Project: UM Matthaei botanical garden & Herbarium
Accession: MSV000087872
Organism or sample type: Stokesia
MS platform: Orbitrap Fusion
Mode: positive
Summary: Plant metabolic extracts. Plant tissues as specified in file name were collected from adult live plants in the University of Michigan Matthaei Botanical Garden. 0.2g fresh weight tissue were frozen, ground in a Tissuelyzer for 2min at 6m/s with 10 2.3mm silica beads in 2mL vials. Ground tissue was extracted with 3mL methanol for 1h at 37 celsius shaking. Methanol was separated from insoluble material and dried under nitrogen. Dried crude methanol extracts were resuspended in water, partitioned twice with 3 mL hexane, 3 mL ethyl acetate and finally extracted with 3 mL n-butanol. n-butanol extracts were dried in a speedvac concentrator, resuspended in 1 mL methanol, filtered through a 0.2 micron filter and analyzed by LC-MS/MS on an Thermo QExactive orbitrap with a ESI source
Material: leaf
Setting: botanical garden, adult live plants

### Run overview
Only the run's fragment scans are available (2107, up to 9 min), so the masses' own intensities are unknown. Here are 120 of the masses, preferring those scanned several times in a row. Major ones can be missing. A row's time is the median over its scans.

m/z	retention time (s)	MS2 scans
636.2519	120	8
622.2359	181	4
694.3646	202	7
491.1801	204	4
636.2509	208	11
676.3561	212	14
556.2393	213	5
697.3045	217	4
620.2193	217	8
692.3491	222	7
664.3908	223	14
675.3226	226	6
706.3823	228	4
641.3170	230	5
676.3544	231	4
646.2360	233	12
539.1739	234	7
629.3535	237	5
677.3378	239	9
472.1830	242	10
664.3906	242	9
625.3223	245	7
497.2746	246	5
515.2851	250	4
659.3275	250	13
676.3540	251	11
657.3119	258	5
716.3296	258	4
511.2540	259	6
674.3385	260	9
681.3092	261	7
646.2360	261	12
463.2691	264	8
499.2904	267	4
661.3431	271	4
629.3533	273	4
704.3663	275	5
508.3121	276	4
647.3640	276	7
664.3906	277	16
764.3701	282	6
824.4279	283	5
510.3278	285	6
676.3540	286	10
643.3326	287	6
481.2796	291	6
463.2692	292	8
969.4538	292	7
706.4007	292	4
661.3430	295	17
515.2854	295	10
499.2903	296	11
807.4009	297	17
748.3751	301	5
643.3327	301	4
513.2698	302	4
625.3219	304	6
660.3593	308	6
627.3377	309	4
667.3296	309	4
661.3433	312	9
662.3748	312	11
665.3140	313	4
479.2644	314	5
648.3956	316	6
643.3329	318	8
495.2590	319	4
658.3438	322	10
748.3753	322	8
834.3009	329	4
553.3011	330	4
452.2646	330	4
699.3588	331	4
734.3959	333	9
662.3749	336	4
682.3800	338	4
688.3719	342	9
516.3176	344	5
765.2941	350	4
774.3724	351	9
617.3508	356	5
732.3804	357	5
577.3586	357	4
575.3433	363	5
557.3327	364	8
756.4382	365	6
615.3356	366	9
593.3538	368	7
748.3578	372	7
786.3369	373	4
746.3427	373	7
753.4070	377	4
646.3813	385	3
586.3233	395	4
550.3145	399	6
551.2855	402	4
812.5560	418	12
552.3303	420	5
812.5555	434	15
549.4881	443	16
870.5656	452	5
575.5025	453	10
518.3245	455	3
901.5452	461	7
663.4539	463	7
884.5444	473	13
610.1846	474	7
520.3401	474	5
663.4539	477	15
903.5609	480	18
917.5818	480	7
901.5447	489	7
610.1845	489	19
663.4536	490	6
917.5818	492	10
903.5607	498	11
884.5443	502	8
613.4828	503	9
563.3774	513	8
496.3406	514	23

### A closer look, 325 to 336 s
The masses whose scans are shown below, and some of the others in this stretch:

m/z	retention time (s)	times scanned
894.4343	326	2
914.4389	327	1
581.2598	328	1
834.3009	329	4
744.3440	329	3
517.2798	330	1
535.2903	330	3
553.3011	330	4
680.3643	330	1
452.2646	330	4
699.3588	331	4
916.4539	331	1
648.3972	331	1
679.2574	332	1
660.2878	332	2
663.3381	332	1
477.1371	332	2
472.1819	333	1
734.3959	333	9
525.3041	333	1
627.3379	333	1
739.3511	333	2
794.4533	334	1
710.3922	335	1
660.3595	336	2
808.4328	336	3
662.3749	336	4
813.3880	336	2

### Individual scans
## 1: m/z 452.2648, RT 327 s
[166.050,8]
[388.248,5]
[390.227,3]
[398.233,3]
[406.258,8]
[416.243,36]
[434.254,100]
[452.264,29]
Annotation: Ion C24H38NO7+, likely [M+H]+ of C24H37NO7; structure open. Estimated probability 0.80.
Peak formulas, by exact mass: 166.050 = C8H8NO3+; 388.248 = C23H34NO4+; 406.258 = C23H36NO5+; 416.243 = C24H34NO5+; 434.254 = C24H36NO6+; 452.264 = C24H38NO7+ (precursor)

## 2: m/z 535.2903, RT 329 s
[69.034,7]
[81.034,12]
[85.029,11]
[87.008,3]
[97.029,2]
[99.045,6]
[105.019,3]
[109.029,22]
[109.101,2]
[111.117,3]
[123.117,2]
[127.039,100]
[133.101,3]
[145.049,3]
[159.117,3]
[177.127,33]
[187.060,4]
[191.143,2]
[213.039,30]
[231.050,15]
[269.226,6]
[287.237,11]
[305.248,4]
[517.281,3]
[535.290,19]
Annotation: Ion formula probably C29H43O9+. Estimated probability 0.88.
Peak formulas, by exact mass: 69.034 = C4H5O+; 81.034 = C5H5O+; 85.029 = C4H5O2+; 99.045 = C5H7O2+; 109.029 = C6H5O2+; 127.039 = C6H7O3+; 177.127 = C12H17O+; 187.060 = C8H11O5+; 213.039 = C9H9O6+; 231.050 = C9H11O7+; 269.226 = C20H29+; 287.237 = C20H31O+; 535.290 = C29H43O9+ (precursor)

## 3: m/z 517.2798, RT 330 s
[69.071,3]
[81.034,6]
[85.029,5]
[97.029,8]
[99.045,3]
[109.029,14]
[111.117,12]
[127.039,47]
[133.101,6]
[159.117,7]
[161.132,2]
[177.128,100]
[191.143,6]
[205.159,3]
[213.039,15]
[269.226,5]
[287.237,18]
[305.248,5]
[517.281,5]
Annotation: Ion formula probably C29H41O8+. Estimated probability 0.63.
Peak formulas, by exact mass: 81.034 = C5H5O+; 85.029 = C4H5O2+; 97.029 = C5H5O2+; 109.029 = C6H5O2+; 111.117 = C8H15+; 127.039 = C6H7O3+; 133.101 = C10H13+; 159.117 = C12H15+; 177.128 = C12H17O+; 191.143 = C13H19O+; 213.039 = C9H9O6+; 269.226 = C20H29+; 287.237 = C20H31O+; 305.248 = C20H33O2+; 517.281 = C29H41O8+ (precursor)

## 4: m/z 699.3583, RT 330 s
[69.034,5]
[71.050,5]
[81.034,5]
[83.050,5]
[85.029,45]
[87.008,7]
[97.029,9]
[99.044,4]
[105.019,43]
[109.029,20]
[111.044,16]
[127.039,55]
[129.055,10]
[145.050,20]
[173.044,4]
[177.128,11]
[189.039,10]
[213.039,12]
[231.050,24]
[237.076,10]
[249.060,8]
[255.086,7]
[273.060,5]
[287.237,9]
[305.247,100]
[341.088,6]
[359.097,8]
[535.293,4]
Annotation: Ion C35H55O14+, likely [M+H]+ of C35H54O14; structure open. Estimated probability 0.96. Class: Prenol lipids.
Peak formulas, by exact mass: 69.034 = C4H5O+; 71.050 = C4H7O+; 81.034 = C5H5O+; 83.050 = C5H7O+; 85.029 = C4H5O2+; 87.008 = C3H3O3+; 97.029 = C5H5O2+; 99.044 = C5H7O2+; 105.019 = C3H5O4+; 109.029 = C6H5O2+; 111.044 = C6H7O2+; 127.039 = C6H7O3+; 129.055 = C6H9O3+; 145.050 = C6H9O4+; 173.044 = C7H9O5+; 177.128 = C12H17O+; 189.039 = C7H9O6+; 213.039 = C9H9O6+; 231.050 = C9H11O7+; 237.076 = C12H13O5+; 249.060 = C9H13O8+; 255.086 = C12H15O6+; 273.060 = C11H13O8+; 287.237 = C20H31O+; 305.247 = C20H33O2+; 341.088 = C15H17O9+; 359.097 = C15H19O10+; 535.293 = C29H43O9+

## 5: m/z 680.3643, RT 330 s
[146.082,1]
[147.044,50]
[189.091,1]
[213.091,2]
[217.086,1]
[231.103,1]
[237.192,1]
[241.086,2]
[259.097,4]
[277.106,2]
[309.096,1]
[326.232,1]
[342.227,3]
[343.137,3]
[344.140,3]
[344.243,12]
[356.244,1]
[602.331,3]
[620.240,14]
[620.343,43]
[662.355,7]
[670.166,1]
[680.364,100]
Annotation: Ion formula probably C35H54NO12+. Estimated probability 0.79.
Peak formulas, by exact mass: 147.044 = C9H7O2+; 259.097 = C15H15O4+; 342.227 = C18H32NO5+; 344.243 = C18H34NO5+; 602.331 = C33H48NO9+; 620.343 = C33H50NO10+; 662.355 = C35H52NO11+; 680.364 = C35H54NO12+ (precursor)

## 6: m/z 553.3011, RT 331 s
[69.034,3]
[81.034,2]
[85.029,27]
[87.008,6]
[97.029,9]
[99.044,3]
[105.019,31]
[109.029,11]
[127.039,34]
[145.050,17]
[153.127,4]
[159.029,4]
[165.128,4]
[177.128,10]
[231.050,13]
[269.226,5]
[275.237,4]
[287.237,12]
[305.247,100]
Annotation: Ion C29H45O10+, likely [M+H]+ of C29H44O10; structure open. Estimated probability 0.99. Class: Prenol lipids.
Peak formulas, by exact mass: 85.029 = C4H5O2+; 87.008 = C3H3O3+; 97.029 = C5H5O2+; 105.019 = C3H5O4+; 109.029 = C6H5O2+; 127.039 = C6H7O3+; 145.050 = C6H9O4+; 159.029 = C6H7O5+; 177.128 = C12H17O+; 231.050 = C9H11O7+; 269.226 = C20H29+; 275.237 = C19H31O+; 287.237 = C20H31O+; 305.247 = C20H33O2+

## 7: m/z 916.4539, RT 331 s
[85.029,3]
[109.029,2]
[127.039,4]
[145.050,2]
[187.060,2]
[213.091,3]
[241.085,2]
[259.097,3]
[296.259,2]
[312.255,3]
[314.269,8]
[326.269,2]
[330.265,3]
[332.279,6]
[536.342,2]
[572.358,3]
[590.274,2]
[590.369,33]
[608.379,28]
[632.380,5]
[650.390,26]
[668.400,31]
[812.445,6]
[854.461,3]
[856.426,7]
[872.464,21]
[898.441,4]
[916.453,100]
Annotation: Precursor loses CO2 to 872.464. Small ions: 109.029 C6H5O2+, 85.029 C4H5O2+.

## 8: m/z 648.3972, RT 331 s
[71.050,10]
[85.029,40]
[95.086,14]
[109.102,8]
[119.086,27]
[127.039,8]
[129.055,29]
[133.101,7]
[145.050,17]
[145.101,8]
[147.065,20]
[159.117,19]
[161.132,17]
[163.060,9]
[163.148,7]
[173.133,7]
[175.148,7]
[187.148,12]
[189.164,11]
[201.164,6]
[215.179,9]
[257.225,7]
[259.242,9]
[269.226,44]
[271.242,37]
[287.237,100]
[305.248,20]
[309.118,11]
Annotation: Ion C32H58NO12+, likely [M+NH4]+ of C32H54O12; structure open. Estimated probability 0.99. Class: Prenol lipids.
Peak formulas, by exact mass: 71.050 = C4H7O+; 85.029 = C4H5O2+; 95.086 = C7H11+; 109.102 = C8H13+; 119.086 = C9H11+; 127.039 = C6H7O3+; 129.055 = C6H9O3+; 133.101 = C10H13+; 145.050 = C6H9O4+; 145.101 = C11H13+; 147.065 = C6H11O4+; 159.117 = C12H15+; 161.132 = C12H17+; 163.060 = C6H11O5+; 163.148 = C12H19+; 173.133 = C13H17+; 175.148 = C13H19+; 187.148 = C14H19+; 189.164 = C14H21+; 201.164 = C15H21+; 215.179 = C16H23+; 257.225 = C19H29+; 259.242 = C19H31+; 269.226 = C20H29+; 271.242 = C20H31+; 287.237 = C20H31O+; 305.248 = C20H33O2+; 309.118 = C12H21O9+

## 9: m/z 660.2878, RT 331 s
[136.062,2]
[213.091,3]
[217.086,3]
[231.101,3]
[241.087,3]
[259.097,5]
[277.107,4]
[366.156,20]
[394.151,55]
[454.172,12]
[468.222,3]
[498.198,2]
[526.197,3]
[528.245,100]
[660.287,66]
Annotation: Precursor loses C5H8O4 to 528.245. Tentative formulas, best first: C30H46NO15+ 0.63. Assuming C30H46NO15+: fragments: 528.245 C25H38NO11+, 454.172 C21H28NO10+, 394.151 C19H24NO8+, 366.156 C18H24NO7+, 259.097 C15H15O4+.

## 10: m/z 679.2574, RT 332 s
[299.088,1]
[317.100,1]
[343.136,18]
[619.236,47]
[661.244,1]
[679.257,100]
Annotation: Ion C31H44NaO15+, likely [M+Na]+ of C31H44O15; structure open. Estimated probability 0.96.
Ranked candidates for C31H44O15 [M+Na]+: COC(=O)C(C)C1CC2OC(=O)C(OC(=O)CC(C)C(C)(C)OC(C)=O)C3C4(C(=O)OC)OCC23C(C(O)C4O)C1(C)CC(=O)O (in silico) 0.15; other 0.85
Peak formulas, by exact mass: 343.136 = C14H24NaO8+; 619.236 = C29H40NaO13+; 679.257 = C31H44NaO15+ (precursor)

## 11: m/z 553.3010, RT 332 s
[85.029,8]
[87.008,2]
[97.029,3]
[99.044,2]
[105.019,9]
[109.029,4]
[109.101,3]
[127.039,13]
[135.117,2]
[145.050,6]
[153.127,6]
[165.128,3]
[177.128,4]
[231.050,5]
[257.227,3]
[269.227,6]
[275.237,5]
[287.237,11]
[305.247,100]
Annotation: Ion C29H45O10+, likely [M+H]+ of C29H44O10; structure open. Estimated probability 0.99. Class: Prenol lipids.
Peak formulas, by exact mass: 85.029 = C4H5O2+; 105.019 = C3H5O4+; 127.039 = C6H7O3+; 145.050 = C6H9O4+; 153.127 = C10H17O+; 177.128 = C12H17O+; 231.050 = C9H11O7+; 269.227 = C20H29+; 275.237 = C19H31O+; 287.237 = C20H31O+; 305.247 = C20H33O2+

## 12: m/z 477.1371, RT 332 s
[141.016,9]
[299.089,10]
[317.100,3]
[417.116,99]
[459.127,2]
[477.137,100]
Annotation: Ion C21H26NaO11+, likely [M+Na]+ of C21H26O11; structure open. Estimated probability 0.97. Class: Carboxylic acids and derivatives.
Peak formulas, by exact mass: 141.016 = C4H6NaO4+; 299.089 = C15H16NaO5+; 417.116 = C19H22NaO9+; 477.137 = C21H26NaO11+ (precursor)

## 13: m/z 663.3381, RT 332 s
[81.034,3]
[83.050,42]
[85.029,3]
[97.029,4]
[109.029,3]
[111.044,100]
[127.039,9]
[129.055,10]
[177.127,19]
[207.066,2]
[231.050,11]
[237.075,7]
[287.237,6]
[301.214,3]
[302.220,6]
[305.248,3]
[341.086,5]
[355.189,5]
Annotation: Appears at about the same time as scan 4, and the two masses fit one molecule, C35H54O14, as [M+H]+ there and [M+H-2H2O]+ here. The ion is then C35H51O12+.
Peak formulas, by exact mass: 83.050 = C5H7O+; 111.044 = C6H7O2+; 127.039 = C6H7O3+; 129.055 = C6H9O3+; 177.127 = C12H17O+; 231.050 = C9H11O7+; 237.075 = C12H13O5+; 287.237 = C20H31O+; 341.086 = C15H17O9+

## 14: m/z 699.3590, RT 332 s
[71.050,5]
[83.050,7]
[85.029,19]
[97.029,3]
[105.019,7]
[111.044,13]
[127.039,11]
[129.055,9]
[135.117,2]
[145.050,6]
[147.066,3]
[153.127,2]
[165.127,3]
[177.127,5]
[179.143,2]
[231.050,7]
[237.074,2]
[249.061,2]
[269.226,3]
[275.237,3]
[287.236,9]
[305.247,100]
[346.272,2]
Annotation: Ion formula probably C35H55O14+. Estimated probability 0.80.
Peak formulas, by exact mass: 71.050 = C4H7O+; 83.050 = C5H7O+; 85.029 = C4H5O2+; 105.019 = C3H5O4+; 111.044 = C6H7O2+; 127.039 = C6H7O3+; 129.055 = C6H9O3+; 145.050 = C6H9O4+; 177.127 = C12H17O+; 231.050 = C9H11O7+; 287.236 = C20H31O+; 305.247 = C20H33O2+

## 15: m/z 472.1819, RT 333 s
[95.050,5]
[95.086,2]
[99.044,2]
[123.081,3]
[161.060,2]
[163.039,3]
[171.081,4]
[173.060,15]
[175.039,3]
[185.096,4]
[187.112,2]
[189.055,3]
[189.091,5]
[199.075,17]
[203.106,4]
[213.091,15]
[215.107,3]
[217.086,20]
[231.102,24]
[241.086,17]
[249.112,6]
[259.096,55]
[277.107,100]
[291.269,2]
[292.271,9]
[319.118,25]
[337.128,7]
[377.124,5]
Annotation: Elutes with scan 12, and together they fit one molecule, C21H26O11, as [M+Na]+ there and [M+NH4]+ here. The ion is then C21H30NO11+.
Peak formulas, by exact mass: 95.050 = C6H7O+; 171.081 = C12H11O+; 173.060 = C11H9O2+; 189.091 = C12H13O2+; 199.075 = C13H11O2+; 203.106 = C13H15O2+; 213.091 = C14H13O2+; 217.086 = C13H13O3+; 231.102 = C14H15O3+; 241.086 = C15H13O3+; 249.112 = C14H17O4+; 259.096 = C15H15O4+; 277.107 = C15H17O5+; 319.118 = C17H19O6+; 337.128 = C17H21O7+; 377.124 = C19H21O8+

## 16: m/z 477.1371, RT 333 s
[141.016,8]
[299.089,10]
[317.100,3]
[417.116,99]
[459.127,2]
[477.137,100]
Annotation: Ion C21H26NaO11+, likely [M+Na]+ of C21H26O11; structure open. Estimated probability 0.97. Class: Carboxylic acids and derivatives.
Peak formulas, by exact mass: 141.016 = C4H6NaO4+; 299.089 = C15H16NaO5+; 417.116 = C19H22NaO9+; 477.137 = C21H26NaO11+ (precursor)

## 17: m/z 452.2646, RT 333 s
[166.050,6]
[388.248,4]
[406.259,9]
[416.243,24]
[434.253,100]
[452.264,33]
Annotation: Ion C24H38NO7+, likely [M+H]+ of C24H37NO7; structure open. Estimated probability 0.80.
Peak formulas, by exact mass: 166.050 = C8H8NO3+; 388.248 = C23H34NO4+; 406.259 = C23H36NO5+; 416.243 = C24H34NO5+; 434.253 = C24H36NO6+; 452.264 = C24H38NO7+ (precursor)

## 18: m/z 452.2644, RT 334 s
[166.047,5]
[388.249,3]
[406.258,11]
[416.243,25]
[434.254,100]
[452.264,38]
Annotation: Ion C24H38NO7+, likely [M+H]+ of C24H37NO7; structure open. Estimated probability 0.80.
Peak formulas, by exact mass: 406.258 = C23H36NO5+; 416.243 = C24H34NO5+; 434.254 = C24H36NO6+; 452.264 = C24H38NO7+ (precursor)

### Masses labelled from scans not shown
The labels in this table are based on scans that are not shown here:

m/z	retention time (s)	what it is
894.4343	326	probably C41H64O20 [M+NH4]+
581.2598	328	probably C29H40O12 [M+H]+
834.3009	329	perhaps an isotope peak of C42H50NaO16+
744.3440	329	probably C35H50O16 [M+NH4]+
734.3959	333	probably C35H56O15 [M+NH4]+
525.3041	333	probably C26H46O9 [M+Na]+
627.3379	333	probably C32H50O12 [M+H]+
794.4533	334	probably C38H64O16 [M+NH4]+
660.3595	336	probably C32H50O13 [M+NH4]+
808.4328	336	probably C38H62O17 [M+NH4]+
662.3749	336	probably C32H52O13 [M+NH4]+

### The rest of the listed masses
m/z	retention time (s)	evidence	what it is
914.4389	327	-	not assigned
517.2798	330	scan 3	tentatively C29H41O8+
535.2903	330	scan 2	tentatively C29H43O9+
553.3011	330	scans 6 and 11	probably C29H44O10 [M+H]+
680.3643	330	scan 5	tentatively C35H54NO12+
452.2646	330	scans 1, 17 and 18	probably C24H37NO7 [M+H]+
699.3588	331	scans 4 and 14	probably C35H54O14 [M+H]+
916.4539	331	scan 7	not assigned
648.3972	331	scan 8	probably C32H54O12 [M+NH4]+
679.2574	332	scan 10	probably C31H44O15 [M+Na]+
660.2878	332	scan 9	not assigned
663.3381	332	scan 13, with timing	probably [M+H-2H2O]+ of the molecule that gives 699.3588 (C35H54O14)
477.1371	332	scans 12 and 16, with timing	probably [M+Na]+ of the molecule that gives 472.1819 (C21H26O11)
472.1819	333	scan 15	probably C21H26O11 [M+NH4]+
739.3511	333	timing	probably [M+Na]+ of the molecule that gives 734.3959 (C35H56O15)
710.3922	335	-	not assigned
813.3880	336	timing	probably [M+Na]+ of the molecule that gives 808.4328 (C38H62O17)

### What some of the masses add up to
- At 331 s, 2 masses probably come from one molecule, C35H54O14: 699.3588 [M+H]+ and 663.3381 [M+H-2H2O]+.
- At 333 s, 2 masses probably come from one molecule, C21H26O11: 472.1819 [M+NH4]+ and 477.1371 [M+Na]+.
- At 333 s, 2 masses probably come from one molecule, C35H56O15: 734.3959 [M+NH4]+ and 739.3511 [M+Na]+.
- At 336 s, 2 masses probably come from one molecule, C38H62O17: 808.4328 [M+NH4]+ and 813.3880 [M+Na]+.